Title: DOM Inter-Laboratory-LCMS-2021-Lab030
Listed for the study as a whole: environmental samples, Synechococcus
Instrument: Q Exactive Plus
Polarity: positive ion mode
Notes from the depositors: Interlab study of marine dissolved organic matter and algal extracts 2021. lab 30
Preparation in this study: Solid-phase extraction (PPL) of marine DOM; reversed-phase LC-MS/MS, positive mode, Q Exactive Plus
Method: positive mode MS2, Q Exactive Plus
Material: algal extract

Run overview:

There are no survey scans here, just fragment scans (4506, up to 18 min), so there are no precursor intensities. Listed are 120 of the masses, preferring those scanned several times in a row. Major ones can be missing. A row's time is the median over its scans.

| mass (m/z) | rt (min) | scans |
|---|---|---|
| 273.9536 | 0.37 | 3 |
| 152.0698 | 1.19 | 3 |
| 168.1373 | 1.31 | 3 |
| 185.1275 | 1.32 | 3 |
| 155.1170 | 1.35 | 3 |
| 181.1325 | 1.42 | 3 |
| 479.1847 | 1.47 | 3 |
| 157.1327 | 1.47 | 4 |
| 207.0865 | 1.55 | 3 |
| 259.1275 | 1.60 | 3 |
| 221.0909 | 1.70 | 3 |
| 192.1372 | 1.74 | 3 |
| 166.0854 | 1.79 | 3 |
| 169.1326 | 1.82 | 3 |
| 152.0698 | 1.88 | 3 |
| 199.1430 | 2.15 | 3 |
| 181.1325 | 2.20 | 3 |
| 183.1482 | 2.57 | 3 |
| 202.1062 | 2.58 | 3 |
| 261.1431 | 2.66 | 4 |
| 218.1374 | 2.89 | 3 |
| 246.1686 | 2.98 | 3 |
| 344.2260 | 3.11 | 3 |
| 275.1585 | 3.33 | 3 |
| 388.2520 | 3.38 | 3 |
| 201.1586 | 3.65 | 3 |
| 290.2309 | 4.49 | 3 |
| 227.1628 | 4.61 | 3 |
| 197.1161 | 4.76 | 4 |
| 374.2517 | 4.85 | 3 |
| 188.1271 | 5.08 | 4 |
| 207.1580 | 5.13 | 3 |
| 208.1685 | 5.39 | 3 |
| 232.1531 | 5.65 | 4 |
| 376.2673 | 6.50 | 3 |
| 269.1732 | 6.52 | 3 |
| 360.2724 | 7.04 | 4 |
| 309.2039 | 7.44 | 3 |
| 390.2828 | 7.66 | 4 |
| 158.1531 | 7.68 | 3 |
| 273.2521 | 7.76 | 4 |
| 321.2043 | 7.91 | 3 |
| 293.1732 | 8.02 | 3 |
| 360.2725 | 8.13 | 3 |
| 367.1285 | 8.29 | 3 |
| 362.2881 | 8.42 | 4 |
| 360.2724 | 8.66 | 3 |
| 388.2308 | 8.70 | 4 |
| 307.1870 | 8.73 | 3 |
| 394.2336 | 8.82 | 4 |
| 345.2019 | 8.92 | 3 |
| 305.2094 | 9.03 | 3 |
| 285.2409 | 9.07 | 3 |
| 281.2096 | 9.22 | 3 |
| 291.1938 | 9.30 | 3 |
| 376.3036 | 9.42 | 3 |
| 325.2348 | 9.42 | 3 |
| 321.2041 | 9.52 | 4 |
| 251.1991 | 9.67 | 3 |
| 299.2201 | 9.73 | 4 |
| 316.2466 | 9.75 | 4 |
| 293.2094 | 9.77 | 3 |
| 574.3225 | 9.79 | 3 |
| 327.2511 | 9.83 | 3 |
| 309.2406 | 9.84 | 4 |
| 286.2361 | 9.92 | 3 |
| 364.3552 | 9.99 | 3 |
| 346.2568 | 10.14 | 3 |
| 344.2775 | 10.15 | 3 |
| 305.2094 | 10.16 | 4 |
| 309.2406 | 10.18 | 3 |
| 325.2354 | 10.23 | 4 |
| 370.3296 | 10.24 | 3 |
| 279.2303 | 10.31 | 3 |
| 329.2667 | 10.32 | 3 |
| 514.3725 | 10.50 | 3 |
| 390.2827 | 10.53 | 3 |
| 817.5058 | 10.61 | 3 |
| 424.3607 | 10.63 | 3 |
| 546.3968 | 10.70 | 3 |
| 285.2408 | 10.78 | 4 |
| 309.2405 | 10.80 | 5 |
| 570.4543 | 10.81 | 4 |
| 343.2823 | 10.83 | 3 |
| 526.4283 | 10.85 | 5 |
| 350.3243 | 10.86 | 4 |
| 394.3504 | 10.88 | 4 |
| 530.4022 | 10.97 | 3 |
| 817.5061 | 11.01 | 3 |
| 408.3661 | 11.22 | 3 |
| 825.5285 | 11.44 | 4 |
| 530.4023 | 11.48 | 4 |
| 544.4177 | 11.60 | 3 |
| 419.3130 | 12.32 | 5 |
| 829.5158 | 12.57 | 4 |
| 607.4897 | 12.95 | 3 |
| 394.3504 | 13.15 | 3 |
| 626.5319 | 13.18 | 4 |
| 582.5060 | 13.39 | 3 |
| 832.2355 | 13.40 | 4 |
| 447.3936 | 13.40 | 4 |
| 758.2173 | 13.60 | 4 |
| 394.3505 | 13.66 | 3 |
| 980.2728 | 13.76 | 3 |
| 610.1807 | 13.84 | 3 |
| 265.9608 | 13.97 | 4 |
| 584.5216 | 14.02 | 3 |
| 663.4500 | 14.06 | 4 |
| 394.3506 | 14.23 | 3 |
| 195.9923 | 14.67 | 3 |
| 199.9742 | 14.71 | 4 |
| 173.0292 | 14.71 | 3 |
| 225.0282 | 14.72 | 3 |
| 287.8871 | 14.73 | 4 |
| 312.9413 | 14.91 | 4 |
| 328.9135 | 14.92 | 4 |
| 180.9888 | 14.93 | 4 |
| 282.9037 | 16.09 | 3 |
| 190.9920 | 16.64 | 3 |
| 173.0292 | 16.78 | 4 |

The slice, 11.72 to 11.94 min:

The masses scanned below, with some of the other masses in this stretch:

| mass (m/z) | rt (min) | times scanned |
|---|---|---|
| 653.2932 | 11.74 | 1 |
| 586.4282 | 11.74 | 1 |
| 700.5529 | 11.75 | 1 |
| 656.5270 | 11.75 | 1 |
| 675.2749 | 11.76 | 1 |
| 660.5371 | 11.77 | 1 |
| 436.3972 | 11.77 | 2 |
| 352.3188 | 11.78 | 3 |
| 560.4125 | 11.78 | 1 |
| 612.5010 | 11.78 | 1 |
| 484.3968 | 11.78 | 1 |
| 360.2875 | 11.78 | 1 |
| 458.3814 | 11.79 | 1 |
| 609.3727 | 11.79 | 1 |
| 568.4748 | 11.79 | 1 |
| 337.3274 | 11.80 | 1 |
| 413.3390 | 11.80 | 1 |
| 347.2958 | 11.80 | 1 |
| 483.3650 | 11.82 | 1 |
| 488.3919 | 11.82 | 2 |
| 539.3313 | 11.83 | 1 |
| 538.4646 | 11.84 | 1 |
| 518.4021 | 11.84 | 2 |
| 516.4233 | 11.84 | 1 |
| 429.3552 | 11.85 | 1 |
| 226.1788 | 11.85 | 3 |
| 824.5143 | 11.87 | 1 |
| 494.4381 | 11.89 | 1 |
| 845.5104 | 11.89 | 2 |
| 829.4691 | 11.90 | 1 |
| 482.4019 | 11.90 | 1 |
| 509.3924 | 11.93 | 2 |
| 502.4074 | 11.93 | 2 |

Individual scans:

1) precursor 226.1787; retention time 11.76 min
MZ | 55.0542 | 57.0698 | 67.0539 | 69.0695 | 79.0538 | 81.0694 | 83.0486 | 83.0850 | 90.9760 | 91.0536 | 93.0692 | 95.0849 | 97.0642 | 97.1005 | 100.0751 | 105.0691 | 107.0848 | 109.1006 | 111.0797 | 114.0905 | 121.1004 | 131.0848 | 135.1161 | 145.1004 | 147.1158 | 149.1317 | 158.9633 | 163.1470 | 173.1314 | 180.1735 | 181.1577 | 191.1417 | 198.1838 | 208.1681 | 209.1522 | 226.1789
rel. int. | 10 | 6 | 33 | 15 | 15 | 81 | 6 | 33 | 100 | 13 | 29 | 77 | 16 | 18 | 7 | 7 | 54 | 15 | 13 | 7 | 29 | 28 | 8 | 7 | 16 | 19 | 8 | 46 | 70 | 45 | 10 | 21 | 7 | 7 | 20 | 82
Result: Mass differences fit NH3 to 209.1522, H2O + NH3 to 191.1417, CH3NO to 181.1577, CH2O2 to 180.1735. Ion formula C13H24NO2+; adduct and structure open.

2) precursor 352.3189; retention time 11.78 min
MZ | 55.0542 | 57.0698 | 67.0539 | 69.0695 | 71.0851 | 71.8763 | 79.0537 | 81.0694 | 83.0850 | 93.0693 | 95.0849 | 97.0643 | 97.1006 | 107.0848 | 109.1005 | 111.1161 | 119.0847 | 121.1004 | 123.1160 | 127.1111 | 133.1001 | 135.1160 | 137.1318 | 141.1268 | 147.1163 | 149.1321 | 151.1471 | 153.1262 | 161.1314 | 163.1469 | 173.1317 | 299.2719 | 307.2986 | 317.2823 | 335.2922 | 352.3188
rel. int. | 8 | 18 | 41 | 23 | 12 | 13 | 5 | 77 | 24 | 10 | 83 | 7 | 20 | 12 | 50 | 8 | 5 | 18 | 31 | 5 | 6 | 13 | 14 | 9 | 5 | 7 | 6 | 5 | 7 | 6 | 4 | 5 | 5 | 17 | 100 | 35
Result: Mass differences fit NH3 to 335.2922, H2O + NH3 to 317.2823. Fragment formulas: 335.2922 C22H39O2+, 123.1160 C9H15+, 109.1005 C8H13+, 95.0849 C7H11+, 81.0694 C6H9+, 67.0539 C5H7+. A weak lead: FA 22:3, C22H38O2, [M+NH4]+.

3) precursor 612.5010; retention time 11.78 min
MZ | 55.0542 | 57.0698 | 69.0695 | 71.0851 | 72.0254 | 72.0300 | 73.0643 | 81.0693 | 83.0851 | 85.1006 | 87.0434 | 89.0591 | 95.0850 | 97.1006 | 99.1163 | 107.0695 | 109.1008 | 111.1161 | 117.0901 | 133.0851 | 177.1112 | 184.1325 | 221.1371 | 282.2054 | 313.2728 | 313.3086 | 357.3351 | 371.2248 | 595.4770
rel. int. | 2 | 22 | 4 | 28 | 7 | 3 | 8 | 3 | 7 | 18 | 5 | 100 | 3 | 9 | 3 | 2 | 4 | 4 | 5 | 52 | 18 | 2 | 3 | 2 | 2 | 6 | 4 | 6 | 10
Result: Tentatively CCCCCCCCCCCCOCCOCCOCCOCCOCCOCCOCCOCCOCCCC or a related isomer (C32H66O9, [M+NH4]+). Class: Organooxygen compounds.

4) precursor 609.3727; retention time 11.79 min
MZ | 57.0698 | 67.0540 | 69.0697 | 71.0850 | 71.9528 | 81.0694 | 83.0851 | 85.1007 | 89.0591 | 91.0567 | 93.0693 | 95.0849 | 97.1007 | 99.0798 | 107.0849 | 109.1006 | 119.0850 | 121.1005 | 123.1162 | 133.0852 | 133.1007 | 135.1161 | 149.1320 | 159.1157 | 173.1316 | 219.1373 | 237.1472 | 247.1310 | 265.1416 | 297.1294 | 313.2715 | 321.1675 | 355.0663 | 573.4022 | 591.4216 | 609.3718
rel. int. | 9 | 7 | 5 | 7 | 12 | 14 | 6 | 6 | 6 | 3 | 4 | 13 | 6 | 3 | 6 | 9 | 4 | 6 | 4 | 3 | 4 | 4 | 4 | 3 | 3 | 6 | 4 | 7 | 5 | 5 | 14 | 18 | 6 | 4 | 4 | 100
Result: Fragments with one fitting formula: 109.1006 C8H13+, 95.0849 C7H11+, 81.0694 C6H9+, 71.0850 C5H11+, 57.0698 C4H9+. No formula scored well. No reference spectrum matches.

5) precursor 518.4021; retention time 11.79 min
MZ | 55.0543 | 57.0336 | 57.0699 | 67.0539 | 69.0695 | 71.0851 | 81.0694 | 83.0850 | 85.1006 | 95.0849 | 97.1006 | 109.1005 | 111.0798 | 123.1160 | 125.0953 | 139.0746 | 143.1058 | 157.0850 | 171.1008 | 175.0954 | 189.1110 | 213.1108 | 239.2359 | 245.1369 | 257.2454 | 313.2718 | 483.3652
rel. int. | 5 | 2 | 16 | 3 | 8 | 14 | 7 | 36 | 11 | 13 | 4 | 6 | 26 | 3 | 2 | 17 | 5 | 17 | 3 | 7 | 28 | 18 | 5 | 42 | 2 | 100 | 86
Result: Mass differences fit H2O + NH3 to 483.3652. Ion formula probably C28H56NO7+.

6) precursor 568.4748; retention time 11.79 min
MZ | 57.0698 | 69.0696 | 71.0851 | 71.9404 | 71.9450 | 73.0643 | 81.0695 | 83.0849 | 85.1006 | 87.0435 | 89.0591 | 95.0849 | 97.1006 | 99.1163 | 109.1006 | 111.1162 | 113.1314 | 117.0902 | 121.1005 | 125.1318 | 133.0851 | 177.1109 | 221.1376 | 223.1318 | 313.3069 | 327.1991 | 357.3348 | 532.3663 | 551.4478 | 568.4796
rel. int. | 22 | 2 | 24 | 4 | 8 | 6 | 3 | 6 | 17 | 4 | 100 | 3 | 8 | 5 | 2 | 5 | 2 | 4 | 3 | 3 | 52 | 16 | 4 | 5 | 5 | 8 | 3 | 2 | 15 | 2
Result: Mass differences fit NH3 to 551.4478. Fragments: 71.0851 C5H11+, 57.0698 C4H9+. Tentatively CCCCCCCCCCCCCCCCOCCOCCOCCOCCOCCOCCOCCO or a related isomer (C30H62O8, [M+NH4]+). Class: Organooxygen compounds.

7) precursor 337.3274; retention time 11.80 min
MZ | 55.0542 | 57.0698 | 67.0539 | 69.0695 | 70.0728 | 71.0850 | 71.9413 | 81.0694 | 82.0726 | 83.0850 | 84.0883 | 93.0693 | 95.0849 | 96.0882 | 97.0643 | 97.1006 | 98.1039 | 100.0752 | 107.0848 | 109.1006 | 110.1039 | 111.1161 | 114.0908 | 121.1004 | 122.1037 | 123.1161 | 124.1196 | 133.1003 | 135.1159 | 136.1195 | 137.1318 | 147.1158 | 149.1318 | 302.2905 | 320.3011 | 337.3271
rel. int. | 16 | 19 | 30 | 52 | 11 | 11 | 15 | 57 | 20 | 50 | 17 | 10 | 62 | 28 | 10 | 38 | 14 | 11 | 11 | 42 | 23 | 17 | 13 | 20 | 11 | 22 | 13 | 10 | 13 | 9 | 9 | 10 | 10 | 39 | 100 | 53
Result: Mass differences fit NH3 to 320.3011, H2O + NH3 to 302.2905. Ion formula C22H42NO+; adduct and structure open. The selected precursor is its M+1 isotope peak.

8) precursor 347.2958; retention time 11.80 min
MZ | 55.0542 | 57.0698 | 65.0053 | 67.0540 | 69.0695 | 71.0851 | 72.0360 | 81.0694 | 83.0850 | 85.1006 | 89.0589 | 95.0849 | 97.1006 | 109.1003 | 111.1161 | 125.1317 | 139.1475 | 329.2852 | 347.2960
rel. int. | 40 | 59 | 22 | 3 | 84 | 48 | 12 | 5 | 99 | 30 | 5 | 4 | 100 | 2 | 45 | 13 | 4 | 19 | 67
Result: Mass differences fit H2O to 329.2852. Ion formula probably C20H43O2S+.
Possible structures for C20H42O2S [M+H]+ (probability): CS(=O)CCCCCCCCCCCCCCCCCCCO (in silico) 11%; something else 89%

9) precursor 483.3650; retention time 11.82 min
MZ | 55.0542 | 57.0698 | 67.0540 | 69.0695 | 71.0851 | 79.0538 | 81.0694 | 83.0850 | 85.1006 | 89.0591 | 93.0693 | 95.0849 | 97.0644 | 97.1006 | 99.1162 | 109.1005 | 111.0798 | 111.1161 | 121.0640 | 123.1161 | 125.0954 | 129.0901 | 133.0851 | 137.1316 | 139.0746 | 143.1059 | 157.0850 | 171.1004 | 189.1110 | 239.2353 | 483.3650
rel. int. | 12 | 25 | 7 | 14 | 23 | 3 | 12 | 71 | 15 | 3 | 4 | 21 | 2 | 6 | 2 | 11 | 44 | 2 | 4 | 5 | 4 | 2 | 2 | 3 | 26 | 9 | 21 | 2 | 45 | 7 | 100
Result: Peaks explained: 189.1110 C9H17O4+, 139.0746 C8H11O2+, 111.0798 C7H11O+, 83.0850 C6H11+. Ion formula probably C28H51O6+.

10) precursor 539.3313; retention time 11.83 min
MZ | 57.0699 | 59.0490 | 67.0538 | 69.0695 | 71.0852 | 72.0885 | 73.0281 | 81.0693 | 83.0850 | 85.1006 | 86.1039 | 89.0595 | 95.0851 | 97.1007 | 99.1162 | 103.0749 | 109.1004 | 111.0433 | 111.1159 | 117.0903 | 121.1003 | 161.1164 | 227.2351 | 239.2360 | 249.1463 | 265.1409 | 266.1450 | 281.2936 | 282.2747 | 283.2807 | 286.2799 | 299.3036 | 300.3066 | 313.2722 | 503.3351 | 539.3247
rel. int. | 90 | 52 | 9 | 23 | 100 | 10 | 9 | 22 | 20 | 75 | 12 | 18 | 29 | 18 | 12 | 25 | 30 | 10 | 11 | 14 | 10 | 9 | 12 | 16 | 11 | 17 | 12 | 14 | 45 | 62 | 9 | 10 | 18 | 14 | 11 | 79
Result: Fragments with one fitting formula: 109.1004 C8H13+, 85.1006 C6H13+, 71.0852 C5H11+, 59.0490 C3H7O+, 57.0699 C4H9+. Formula candidates: C26H52O9P+ 0.43. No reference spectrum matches.

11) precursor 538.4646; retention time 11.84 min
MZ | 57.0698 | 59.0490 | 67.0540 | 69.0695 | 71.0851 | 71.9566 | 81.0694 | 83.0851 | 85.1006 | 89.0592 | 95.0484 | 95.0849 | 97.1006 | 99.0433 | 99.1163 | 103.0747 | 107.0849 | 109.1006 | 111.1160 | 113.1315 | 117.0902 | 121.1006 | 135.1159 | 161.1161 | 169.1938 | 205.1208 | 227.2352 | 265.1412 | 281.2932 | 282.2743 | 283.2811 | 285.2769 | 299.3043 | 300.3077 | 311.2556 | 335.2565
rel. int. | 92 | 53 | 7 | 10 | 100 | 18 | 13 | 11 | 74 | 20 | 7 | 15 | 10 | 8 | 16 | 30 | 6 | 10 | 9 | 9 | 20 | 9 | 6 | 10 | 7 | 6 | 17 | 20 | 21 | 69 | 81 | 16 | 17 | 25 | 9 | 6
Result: Likely formula C29H60O7 ([M+NH4]+, ion C29H64NO7+).
Possible structures for C29H60O7 [M+NH4]+ (probability): CCCCCCCCCCCCCCCOCC(C)OCC(C)OCCOCCOCCOCCO 32%; CCCCCCCCCCCCCCOCC(C)OCC(C)OCC(C)OCCOCCOCCO 7%; CCCCCCCCCCCCCOCC(C)OCC(C)OCC(C)OCC(C)OCCOCCO 5%; something else 56%

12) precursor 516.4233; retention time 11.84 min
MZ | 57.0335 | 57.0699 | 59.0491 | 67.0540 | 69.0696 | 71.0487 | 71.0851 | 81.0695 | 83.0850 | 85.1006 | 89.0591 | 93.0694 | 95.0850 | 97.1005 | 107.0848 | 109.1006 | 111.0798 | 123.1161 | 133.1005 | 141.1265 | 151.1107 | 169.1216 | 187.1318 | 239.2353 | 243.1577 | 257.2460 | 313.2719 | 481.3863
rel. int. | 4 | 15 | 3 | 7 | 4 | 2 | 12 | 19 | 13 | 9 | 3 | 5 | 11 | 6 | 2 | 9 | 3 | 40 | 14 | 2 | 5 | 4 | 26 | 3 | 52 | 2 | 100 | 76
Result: Mass differences fit H2O + NH3 to 481.3863. Ion formula probably C29H58NO6+.

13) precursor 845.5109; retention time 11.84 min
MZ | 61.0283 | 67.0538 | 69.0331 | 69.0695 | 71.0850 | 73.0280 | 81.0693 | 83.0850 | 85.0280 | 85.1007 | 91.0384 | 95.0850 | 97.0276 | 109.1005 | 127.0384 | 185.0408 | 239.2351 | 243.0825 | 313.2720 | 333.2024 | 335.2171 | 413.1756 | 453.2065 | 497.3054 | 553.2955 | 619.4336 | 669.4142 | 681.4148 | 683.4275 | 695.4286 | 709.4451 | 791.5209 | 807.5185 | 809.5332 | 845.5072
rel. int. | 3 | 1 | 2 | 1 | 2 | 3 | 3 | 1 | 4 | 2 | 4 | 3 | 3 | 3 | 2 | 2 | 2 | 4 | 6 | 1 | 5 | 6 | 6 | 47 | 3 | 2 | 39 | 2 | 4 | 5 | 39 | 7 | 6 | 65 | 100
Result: Mass differences fit HCl to 809.5332. Fragments with one fitting formula: 109.1005 C8H13+, 97.0276 C5H5O2+, 91.0384 C3H7O3+, 85.0280 C4H5O2+. No formula scored well. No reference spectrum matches.

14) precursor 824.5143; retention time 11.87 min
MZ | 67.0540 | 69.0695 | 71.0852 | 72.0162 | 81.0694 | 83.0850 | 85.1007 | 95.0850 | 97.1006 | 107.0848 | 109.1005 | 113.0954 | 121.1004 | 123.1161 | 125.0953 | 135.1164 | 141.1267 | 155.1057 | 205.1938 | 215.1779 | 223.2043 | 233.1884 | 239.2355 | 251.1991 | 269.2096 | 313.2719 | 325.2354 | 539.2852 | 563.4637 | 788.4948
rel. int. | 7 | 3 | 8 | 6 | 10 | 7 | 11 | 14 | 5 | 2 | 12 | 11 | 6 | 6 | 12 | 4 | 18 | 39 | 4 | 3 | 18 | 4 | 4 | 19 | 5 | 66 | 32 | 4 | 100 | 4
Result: Fragments with one fitting formula: 155.1057 C9H15O2+, 141.1267 C9H17O+, 125.0953 C8H13O+, 109.1005 C8H13+, 95.0850 C7H11+. No formula scored well. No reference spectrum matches.

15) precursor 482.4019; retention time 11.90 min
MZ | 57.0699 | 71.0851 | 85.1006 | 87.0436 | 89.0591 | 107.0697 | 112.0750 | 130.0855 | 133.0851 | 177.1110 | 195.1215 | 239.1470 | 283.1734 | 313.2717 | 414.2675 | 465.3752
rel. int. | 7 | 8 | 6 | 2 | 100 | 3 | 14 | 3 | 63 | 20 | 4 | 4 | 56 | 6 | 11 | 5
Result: Likely formula C25H52O7 ([M+NH4]+, ion C25H56NO7+). Class: Organooxygen compounds.
Possible structures for C25H52O7 [M+NH4]+ (probability): CCCCCCCCCCCCCOCCOCCOCCOCCOCCOCCO 28%; CCCCCCCCCCCC(C)OCCOCCOCCOCCOCCOCCO (in silico) 6%; something else 66%

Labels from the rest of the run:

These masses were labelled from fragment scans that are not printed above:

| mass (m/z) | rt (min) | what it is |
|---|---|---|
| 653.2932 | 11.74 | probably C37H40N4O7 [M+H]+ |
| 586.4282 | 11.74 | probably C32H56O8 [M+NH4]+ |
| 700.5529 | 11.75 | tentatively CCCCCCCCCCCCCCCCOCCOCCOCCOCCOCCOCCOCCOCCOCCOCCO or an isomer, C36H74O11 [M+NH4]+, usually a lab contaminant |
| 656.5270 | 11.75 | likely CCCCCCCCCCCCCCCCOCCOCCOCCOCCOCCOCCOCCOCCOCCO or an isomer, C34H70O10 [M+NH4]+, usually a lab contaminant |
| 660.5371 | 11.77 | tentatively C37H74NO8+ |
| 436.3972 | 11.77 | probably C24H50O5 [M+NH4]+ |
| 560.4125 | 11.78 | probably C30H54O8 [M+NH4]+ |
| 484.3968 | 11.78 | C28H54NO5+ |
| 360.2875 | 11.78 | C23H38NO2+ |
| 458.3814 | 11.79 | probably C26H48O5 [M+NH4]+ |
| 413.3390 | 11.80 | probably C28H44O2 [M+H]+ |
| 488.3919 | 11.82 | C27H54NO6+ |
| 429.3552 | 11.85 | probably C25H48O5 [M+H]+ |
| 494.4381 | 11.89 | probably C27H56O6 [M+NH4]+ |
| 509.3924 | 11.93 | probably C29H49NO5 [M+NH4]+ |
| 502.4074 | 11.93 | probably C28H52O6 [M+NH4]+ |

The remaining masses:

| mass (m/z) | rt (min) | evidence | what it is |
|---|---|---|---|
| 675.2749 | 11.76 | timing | probably [M+Na]+ of the molecule that gives 653.2932 (C37H40N4O7) |
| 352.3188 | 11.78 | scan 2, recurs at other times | tentatively FA 22:3, C22H38O2 [M+NH4]+ (perhaps background, or a peak's tail) |
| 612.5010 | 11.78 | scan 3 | tentatively CCCCCCCCCCCCOCCOCCOCCOCCOCCOCCOCCOCCOCCCC or an isomer, C32H66O9 [M+NH4]+, usually a lab contaminant |
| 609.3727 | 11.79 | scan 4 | not assigned |
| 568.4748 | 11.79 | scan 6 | tentatively CCCCCCCCCCCCCCCCOCCOCCOCCOCCOCCOCCOCCO or an isomer, C30H62O8 [M+NH4]+, usually a lab contaminant |
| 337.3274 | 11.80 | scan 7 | perhaps an isotope peak of C22H42NO+ |
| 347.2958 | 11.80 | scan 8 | tentatively C20H43O2S+ |
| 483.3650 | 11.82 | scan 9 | tentatively C28H51O6+ |
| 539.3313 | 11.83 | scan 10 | not assigned |
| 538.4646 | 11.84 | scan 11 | probably C29H60O7 [M+NH4]+ |
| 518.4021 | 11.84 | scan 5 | tentatively C28H56NO7+ |
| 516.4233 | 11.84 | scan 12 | tentatively C29H58NO6+ |
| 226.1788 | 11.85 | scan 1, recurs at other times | C13H24NO2+ (perhaps background, or a peak's tail) |
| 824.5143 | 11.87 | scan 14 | not assigned |
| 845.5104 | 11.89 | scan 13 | not assigned |
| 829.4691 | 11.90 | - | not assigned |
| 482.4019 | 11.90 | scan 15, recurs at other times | probably C25H52O7 [M+NH4]+ (perhaps background, or a peak's tail) |

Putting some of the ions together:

- At 11.74 min, 2 masses probably come from one molecule, C37H40N4O7: 653.2932 [M+H]+ and 675.2749 [M+Na]+.